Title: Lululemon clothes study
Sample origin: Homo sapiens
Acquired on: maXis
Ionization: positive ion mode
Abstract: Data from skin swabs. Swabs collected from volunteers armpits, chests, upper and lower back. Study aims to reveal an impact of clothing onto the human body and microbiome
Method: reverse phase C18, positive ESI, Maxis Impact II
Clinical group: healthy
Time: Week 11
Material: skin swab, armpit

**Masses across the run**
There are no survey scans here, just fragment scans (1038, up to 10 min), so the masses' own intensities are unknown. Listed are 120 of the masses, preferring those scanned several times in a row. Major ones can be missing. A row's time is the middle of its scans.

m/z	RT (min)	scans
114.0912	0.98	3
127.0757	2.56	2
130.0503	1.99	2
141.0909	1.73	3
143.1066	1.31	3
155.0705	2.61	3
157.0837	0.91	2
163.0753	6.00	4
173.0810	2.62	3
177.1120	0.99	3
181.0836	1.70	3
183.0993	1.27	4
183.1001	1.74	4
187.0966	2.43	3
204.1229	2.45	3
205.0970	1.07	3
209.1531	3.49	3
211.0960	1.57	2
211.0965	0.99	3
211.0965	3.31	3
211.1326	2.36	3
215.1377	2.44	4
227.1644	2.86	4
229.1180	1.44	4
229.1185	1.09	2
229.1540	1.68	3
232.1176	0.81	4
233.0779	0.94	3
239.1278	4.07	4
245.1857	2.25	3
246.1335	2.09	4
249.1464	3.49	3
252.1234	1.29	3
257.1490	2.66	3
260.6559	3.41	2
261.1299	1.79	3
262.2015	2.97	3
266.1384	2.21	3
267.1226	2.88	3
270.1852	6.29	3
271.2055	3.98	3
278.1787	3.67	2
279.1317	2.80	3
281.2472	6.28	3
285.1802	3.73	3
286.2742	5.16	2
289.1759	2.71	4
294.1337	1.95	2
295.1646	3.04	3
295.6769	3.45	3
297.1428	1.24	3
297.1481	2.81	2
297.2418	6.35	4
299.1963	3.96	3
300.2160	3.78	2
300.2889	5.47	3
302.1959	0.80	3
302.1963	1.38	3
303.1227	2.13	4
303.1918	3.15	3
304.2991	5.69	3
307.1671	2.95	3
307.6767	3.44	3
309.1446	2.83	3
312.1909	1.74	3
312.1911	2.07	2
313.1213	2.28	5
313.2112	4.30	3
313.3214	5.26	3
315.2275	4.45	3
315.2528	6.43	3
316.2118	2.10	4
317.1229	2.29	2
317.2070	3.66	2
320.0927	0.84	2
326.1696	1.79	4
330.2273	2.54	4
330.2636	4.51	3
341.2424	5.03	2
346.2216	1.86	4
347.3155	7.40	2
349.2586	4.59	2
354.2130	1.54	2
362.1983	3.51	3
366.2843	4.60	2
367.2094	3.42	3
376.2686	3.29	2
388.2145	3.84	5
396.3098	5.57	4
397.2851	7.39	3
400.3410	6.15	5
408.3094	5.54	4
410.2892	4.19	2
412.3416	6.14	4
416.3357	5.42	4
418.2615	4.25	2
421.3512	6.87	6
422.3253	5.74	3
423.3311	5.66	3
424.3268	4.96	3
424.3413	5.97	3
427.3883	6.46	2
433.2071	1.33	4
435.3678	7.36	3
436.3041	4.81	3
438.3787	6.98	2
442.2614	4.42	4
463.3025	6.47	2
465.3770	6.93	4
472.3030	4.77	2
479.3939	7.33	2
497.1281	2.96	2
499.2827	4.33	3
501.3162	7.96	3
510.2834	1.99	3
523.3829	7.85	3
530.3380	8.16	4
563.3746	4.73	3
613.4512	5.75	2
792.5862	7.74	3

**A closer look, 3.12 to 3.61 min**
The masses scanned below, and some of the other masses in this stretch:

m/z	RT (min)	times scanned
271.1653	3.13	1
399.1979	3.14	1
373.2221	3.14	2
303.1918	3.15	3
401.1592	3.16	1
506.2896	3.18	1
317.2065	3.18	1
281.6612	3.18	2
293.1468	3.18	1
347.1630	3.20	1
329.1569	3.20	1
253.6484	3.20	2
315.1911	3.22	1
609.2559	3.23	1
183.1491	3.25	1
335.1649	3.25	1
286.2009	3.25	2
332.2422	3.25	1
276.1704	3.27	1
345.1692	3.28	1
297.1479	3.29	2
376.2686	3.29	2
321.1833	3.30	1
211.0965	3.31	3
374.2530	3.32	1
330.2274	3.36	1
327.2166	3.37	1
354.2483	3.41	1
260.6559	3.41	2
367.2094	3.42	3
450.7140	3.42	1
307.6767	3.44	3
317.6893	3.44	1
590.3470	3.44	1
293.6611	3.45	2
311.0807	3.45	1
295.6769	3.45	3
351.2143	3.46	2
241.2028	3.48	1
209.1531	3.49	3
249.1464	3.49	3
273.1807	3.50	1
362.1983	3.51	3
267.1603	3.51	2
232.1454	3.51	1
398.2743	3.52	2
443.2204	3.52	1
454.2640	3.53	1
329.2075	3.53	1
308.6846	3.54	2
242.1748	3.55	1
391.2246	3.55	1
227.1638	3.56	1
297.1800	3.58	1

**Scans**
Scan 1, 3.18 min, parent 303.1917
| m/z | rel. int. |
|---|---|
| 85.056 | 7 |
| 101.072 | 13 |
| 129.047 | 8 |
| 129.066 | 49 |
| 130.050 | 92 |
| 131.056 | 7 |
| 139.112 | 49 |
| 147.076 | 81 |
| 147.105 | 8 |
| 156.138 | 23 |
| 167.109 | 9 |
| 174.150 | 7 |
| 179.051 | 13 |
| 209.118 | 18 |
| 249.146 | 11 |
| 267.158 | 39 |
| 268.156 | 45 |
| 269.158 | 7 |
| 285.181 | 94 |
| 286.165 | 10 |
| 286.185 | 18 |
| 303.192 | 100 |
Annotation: C14H27N2O5+; most likely C14H26N2O5 as [M+H]+. No structure assigned. Confidence 0.97. Likely class: Carboxylic acids and derivatives.

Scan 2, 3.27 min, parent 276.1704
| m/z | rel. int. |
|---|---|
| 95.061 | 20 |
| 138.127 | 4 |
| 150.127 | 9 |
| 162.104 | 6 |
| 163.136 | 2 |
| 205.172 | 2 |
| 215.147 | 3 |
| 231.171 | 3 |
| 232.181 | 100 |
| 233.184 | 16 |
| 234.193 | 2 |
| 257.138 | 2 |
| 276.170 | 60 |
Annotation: Ion formula C15H22N3O2+; adduct and structure open. Confidence 0.95.
Candidates for C15H21N3O2 [M+H]+, with the chance of each: CCCCCc1cccn1C(Cc1cnc[nH]1)C(=O)O (in silico) 12%; not listed 88%

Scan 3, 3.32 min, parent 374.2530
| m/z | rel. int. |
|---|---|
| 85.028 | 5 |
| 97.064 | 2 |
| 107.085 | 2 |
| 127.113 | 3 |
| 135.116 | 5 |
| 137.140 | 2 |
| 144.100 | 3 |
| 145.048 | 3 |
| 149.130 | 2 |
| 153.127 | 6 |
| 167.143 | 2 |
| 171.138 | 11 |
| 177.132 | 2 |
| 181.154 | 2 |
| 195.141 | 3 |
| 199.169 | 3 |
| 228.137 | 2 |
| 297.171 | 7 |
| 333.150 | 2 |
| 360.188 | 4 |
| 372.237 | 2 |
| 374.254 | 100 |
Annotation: Fragments are those of a acylcarnitine. Mass fits CAR 12:1;O2, C19H35NO6, as [M+H]+.

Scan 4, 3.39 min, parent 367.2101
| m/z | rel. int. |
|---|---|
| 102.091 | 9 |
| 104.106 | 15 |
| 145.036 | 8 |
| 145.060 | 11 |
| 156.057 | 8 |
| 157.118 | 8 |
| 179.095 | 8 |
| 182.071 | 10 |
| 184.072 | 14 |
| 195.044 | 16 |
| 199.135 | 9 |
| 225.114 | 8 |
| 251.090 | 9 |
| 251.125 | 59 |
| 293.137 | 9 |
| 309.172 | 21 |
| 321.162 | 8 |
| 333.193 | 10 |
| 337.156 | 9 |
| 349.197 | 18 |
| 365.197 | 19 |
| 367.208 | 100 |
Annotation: Fragments with one fitting formula: 104.106 C5H14NO+. Possible markers: 104.106 (choline).

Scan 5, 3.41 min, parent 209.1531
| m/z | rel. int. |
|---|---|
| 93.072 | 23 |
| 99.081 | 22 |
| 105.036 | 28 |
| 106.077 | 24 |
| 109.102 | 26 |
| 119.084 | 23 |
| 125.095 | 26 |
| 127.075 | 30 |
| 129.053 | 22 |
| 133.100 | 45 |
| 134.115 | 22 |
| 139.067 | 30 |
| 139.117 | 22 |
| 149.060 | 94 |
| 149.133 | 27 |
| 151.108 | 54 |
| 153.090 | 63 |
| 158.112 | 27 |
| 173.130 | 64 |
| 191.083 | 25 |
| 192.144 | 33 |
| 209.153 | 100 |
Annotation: Neutral losses: C4H8 to 153.090, C2H4O2 to 149.133. Tentative composition C13H21O2+. Much of the strong signal is not assigned to this ion.

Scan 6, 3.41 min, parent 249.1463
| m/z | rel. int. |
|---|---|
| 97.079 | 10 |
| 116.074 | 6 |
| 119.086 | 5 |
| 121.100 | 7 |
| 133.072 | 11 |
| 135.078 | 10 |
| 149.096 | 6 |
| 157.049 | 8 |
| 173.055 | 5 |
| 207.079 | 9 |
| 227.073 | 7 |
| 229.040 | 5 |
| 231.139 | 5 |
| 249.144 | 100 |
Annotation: Tentative composition C13H22NaO3+. This ion alone may not settle the call.

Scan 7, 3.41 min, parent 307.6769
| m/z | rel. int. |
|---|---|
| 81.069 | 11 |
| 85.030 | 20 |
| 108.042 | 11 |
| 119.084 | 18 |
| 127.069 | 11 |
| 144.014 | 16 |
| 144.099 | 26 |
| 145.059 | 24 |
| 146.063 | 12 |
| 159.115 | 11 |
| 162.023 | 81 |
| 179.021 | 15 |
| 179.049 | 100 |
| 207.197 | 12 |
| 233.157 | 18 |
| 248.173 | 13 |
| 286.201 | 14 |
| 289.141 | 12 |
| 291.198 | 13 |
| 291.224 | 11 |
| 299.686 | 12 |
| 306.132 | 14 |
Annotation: Fragments with one fitting formula: 85.030 C4H5O2+.

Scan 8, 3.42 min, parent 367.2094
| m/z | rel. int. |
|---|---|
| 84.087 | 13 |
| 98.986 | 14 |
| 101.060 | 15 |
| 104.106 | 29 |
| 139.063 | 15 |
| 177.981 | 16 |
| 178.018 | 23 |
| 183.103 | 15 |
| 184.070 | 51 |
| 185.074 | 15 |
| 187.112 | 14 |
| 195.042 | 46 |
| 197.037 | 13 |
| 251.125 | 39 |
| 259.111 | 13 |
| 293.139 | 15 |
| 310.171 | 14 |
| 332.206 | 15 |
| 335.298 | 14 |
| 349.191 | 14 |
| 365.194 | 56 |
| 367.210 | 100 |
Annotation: Fragments with one fitting formula: 104.106 C5H14NO+. Possible markers: 104.106 (choline).

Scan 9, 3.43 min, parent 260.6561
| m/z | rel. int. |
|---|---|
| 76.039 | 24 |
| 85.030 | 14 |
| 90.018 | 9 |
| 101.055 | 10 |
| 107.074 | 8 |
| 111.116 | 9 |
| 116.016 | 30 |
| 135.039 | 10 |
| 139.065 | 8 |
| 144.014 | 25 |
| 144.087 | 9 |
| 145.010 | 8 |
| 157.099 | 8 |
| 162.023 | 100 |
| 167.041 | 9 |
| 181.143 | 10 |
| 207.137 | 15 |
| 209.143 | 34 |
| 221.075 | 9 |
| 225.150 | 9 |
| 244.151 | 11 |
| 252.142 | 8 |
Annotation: No confident match or formula.

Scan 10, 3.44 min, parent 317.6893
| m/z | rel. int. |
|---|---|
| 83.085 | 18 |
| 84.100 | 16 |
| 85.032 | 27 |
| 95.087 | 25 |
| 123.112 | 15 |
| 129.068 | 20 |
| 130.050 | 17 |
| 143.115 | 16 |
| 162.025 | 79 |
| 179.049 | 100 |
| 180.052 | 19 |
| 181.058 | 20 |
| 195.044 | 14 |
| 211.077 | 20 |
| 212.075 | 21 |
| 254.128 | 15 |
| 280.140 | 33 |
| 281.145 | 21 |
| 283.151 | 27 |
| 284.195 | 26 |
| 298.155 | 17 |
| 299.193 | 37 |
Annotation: Fragments with one fitting formula: 95.087 C7H11+, 83.085 C6H11+.

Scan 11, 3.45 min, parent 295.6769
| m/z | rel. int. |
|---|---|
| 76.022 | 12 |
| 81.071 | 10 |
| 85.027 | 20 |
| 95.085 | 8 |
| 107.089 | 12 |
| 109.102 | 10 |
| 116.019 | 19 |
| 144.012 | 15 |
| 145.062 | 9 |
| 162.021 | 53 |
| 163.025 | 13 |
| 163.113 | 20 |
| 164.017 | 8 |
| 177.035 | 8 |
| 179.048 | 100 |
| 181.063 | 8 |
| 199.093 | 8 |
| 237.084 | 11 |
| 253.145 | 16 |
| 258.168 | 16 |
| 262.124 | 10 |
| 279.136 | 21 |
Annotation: Fragments with one fitting formula: 81.071 C6H9+.

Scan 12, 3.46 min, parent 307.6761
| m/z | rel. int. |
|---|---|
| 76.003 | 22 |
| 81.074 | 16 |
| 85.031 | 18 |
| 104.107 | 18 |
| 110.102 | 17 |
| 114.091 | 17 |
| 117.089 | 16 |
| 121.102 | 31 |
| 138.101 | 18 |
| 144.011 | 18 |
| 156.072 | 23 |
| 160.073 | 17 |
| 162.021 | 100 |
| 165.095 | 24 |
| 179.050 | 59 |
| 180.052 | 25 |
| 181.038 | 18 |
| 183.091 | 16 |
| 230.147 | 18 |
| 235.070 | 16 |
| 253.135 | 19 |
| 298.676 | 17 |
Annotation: Fragments with one fitting formula: 104.107 C5H14NO+. Possible markers: 104.107 (choline).

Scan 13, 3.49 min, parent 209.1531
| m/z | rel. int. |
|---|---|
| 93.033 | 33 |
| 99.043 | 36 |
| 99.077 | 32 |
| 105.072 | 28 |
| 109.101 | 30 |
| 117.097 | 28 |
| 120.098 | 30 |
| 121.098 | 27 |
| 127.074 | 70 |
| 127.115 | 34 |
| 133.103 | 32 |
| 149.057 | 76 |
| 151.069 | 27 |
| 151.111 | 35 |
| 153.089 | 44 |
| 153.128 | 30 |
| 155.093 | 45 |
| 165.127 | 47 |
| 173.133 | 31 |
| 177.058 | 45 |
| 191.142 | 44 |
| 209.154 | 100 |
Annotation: Neutral losses: H2O to 191.142, 2 H2O to 173.133, C4H8 to 153.089. Tentative composition C13H21O2+. Much of the strong signal is not assigned to this ion.

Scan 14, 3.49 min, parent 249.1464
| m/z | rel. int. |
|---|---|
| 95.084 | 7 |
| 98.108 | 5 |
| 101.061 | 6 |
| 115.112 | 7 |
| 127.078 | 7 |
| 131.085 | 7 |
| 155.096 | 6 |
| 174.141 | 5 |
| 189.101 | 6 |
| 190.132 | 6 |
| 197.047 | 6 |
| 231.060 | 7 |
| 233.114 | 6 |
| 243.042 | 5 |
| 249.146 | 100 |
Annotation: Ion formula C13H22NaO3+; adduct and structure open. This ion alone may not settle the call. Confidence 0.91.

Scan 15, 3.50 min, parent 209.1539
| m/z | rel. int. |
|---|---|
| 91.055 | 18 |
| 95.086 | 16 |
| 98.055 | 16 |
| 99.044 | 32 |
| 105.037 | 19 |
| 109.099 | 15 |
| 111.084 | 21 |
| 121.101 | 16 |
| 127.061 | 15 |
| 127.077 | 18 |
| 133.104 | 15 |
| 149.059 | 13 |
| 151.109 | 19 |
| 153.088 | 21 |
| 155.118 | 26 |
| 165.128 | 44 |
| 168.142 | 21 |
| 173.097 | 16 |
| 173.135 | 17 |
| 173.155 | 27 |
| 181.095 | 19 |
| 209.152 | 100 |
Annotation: Tentative composition C13H21O2+.

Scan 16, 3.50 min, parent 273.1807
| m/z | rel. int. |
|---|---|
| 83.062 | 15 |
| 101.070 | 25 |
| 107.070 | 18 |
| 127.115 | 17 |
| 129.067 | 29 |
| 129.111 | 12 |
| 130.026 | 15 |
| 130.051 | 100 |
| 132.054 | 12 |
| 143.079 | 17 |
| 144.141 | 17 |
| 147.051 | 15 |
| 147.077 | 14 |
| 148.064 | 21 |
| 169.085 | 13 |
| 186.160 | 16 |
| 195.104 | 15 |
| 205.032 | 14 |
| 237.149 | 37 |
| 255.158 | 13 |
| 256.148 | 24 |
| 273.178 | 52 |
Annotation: [M+H]+ of C13H24N2O4; a weak lead is N-octanoylglutamine, CCCCCCCC(=O)NC(CCC(N)=O)C(=O)O or something close to it.

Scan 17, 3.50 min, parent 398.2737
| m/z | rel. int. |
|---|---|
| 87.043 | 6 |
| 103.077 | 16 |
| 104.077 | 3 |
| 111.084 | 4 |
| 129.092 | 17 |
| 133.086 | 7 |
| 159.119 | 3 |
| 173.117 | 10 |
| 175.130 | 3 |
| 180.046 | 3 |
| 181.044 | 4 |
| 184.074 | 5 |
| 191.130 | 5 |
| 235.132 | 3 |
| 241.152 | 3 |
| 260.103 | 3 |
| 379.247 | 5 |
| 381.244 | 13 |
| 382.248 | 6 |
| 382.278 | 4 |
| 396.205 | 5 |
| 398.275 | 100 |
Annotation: Tentative composition C18H40NO8+. This ion alone may not settle the call. Confidence 0.57.

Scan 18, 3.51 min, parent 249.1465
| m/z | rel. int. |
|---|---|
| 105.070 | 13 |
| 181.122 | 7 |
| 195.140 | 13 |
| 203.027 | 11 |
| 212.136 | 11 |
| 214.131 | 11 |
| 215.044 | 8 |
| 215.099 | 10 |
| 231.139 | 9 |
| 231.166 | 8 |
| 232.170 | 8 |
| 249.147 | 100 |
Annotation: Ion formula C13H22NaO3+; adduct and structure open. This ion alone may not settle the call.

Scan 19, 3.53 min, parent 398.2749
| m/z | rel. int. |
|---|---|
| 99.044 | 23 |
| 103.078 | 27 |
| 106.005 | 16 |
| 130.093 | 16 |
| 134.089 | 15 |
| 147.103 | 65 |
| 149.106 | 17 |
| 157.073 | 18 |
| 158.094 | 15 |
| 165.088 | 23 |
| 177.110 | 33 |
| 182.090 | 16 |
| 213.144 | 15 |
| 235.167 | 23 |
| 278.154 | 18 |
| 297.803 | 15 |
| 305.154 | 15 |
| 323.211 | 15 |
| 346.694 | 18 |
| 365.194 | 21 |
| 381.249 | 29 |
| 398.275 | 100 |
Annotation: Neutral losses: NH3 to 381.249.

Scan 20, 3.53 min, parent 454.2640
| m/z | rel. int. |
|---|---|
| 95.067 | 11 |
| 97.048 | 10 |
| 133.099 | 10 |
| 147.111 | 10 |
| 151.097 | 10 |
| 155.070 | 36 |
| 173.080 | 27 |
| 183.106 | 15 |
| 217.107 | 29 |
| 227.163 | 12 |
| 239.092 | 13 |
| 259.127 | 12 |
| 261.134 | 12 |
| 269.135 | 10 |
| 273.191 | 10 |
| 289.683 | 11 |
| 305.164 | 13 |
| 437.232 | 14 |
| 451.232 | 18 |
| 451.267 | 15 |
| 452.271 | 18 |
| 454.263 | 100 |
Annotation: Ion formula C20H40NO10+; adduct and structure open. Confidence 0.94. Likely class: Carboxylic acids and derivatives. This scan alone may not settle the call.

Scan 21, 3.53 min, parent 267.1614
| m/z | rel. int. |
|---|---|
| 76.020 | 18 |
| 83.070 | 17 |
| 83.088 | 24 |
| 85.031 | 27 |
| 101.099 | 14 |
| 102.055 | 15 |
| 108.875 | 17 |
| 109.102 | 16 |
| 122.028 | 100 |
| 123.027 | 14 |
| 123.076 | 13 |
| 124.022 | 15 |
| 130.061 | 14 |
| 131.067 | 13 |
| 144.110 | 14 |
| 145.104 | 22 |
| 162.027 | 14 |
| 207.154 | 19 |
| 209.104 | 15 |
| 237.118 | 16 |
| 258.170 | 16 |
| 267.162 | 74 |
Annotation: Tentative composition C15H23O4+. This scan alone may not settle the call. Much of the strong signal is not assigned to this ion.

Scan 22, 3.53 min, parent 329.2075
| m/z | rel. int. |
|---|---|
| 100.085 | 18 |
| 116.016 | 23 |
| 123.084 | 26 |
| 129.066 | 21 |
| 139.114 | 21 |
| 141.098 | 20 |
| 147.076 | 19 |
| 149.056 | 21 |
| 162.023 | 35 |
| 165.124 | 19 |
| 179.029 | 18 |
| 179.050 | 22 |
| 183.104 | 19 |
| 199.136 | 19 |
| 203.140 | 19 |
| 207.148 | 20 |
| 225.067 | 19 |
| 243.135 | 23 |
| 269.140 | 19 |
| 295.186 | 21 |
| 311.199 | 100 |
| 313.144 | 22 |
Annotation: Neutral losses: H2O to 311.199.

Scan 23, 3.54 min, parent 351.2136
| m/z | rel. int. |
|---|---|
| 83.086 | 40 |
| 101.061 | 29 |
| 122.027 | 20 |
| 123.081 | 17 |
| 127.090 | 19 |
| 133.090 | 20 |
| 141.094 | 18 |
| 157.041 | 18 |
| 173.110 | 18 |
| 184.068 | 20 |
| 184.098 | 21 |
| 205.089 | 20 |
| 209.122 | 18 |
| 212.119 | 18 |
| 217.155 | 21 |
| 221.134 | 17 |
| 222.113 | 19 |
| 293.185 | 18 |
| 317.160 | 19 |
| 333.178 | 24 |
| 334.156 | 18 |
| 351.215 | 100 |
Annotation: Tentative composition C20H31O5+. This scan alone may not settle the call. Much of the strong signal is not assigned to this ion.

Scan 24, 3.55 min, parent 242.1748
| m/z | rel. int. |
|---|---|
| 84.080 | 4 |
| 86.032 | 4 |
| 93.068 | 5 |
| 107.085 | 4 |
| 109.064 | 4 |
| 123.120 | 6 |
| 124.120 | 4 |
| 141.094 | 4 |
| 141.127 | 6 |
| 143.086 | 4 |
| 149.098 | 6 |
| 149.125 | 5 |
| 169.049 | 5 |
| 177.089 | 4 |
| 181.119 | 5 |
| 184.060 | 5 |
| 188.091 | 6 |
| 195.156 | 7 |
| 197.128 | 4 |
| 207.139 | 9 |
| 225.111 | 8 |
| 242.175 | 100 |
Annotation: Neutral losses: H2O + NH3 to 207.139. Tentative composition C13H24NO3+.

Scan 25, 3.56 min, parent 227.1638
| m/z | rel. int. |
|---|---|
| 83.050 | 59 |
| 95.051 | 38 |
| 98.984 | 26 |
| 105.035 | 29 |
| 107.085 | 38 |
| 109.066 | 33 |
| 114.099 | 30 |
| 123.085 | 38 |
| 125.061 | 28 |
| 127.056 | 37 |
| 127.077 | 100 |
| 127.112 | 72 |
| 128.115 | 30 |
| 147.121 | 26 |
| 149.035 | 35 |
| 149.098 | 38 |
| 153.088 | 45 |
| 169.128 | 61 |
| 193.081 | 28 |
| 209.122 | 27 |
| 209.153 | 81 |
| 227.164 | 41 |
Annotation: Neutral losses: H2O to 209.153. Tentative composition C13H23O3+. Much of the strong signal is not assigned to this ion.

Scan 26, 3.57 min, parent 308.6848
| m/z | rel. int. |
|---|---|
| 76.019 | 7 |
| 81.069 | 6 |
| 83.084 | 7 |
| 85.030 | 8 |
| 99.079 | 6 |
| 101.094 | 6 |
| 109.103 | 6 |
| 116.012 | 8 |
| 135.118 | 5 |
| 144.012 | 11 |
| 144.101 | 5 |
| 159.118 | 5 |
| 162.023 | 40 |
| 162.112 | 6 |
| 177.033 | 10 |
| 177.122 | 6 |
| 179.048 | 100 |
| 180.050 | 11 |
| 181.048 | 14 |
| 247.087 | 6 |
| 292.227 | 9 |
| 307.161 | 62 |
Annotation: Fragments with one fitting formula: 85.030 C4H5O2+, 83.084 C6H11+.

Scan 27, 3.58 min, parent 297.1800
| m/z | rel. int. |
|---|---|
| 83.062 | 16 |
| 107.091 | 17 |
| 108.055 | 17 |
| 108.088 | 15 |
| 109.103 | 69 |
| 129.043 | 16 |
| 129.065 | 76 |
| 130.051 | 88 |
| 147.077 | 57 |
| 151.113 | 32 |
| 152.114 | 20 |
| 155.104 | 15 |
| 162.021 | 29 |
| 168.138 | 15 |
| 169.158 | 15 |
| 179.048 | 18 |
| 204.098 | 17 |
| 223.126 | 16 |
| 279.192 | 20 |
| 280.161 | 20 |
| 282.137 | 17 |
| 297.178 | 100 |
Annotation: Neutral losses: C5H7NO3 to 168.138. C15H25N2O4+; most likely C15H24N2O4 as [M+H]+. No structure assigned. Confidence 0.74. Likely class: Carboxylic acids and derivatives.

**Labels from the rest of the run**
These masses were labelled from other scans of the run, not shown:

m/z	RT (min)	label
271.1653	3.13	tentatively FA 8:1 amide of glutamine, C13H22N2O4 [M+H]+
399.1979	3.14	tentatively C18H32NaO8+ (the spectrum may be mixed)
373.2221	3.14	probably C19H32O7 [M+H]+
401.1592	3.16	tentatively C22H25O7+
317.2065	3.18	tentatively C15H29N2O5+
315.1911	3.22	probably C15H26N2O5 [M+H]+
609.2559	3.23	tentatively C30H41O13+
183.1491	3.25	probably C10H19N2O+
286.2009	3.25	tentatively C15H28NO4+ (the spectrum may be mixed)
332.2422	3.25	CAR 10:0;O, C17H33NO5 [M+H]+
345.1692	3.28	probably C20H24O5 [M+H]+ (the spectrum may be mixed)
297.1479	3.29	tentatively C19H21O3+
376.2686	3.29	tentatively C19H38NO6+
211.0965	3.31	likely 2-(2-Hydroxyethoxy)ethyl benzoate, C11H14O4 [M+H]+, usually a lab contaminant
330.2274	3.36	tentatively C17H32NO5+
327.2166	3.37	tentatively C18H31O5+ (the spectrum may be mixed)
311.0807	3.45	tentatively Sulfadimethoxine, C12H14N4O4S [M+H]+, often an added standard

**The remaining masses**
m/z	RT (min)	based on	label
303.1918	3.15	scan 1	probably C14H26N2O5 [M+H]+
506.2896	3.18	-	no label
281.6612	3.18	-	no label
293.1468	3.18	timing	probably [M+Na]+ of the molecule that gives 271.1653 (tentatively FA 8:1 amide of glutamine)
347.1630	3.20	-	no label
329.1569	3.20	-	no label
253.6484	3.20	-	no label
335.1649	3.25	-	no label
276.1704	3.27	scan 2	C15H22N3O2+
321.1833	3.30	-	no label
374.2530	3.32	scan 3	CAR 12:1;O2, C19H35NO6 [M+H]+
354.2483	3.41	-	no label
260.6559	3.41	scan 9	no label
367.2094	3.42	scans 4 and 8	no label
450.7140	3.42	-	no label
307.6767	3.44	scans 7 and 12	no label
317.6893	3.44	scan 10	no label
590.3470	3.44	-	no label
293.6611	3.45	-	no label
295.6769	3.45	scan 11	no label
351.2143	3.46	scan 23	tentatively C20H31O5+ (the spectrum may be mixed)
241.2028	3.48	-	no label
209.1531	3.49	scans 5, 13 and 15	tentatively C13H21O2+ (the spectrum may be mixed)
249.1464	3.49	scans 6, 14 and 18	tentatively C13H22NaO3+
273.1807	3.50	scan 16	tentatively N-octanoylglutamine or an isomer, C13H24N2O4 [M+H]+
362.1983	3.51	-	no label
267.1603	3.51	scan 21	tentatively C15H23O4+ (the spectrum may be mixed)
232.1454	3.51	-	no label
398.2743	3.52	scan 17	tentatively C18H40NO8+
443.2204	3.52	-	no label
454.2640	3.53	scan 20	probably C20H40NO10+
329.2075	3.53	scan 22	no label
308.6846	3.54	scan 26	no label
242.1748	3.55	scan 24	tentatively C13H24NO3+
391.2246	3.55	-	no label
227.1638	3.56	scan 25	tentatively C13H23O3+ (the spectrum may be mixed)
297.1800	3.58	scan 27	probably C15H24N2O4 [M+H]+

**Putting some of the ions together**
- At 3.13 min, 2 masses probably come from one molecule, tentatively FA 8:1 amide of glutamine (C13H22N2O4): 271.1653 [M+H]+ and 293.1468 [M+Na]+.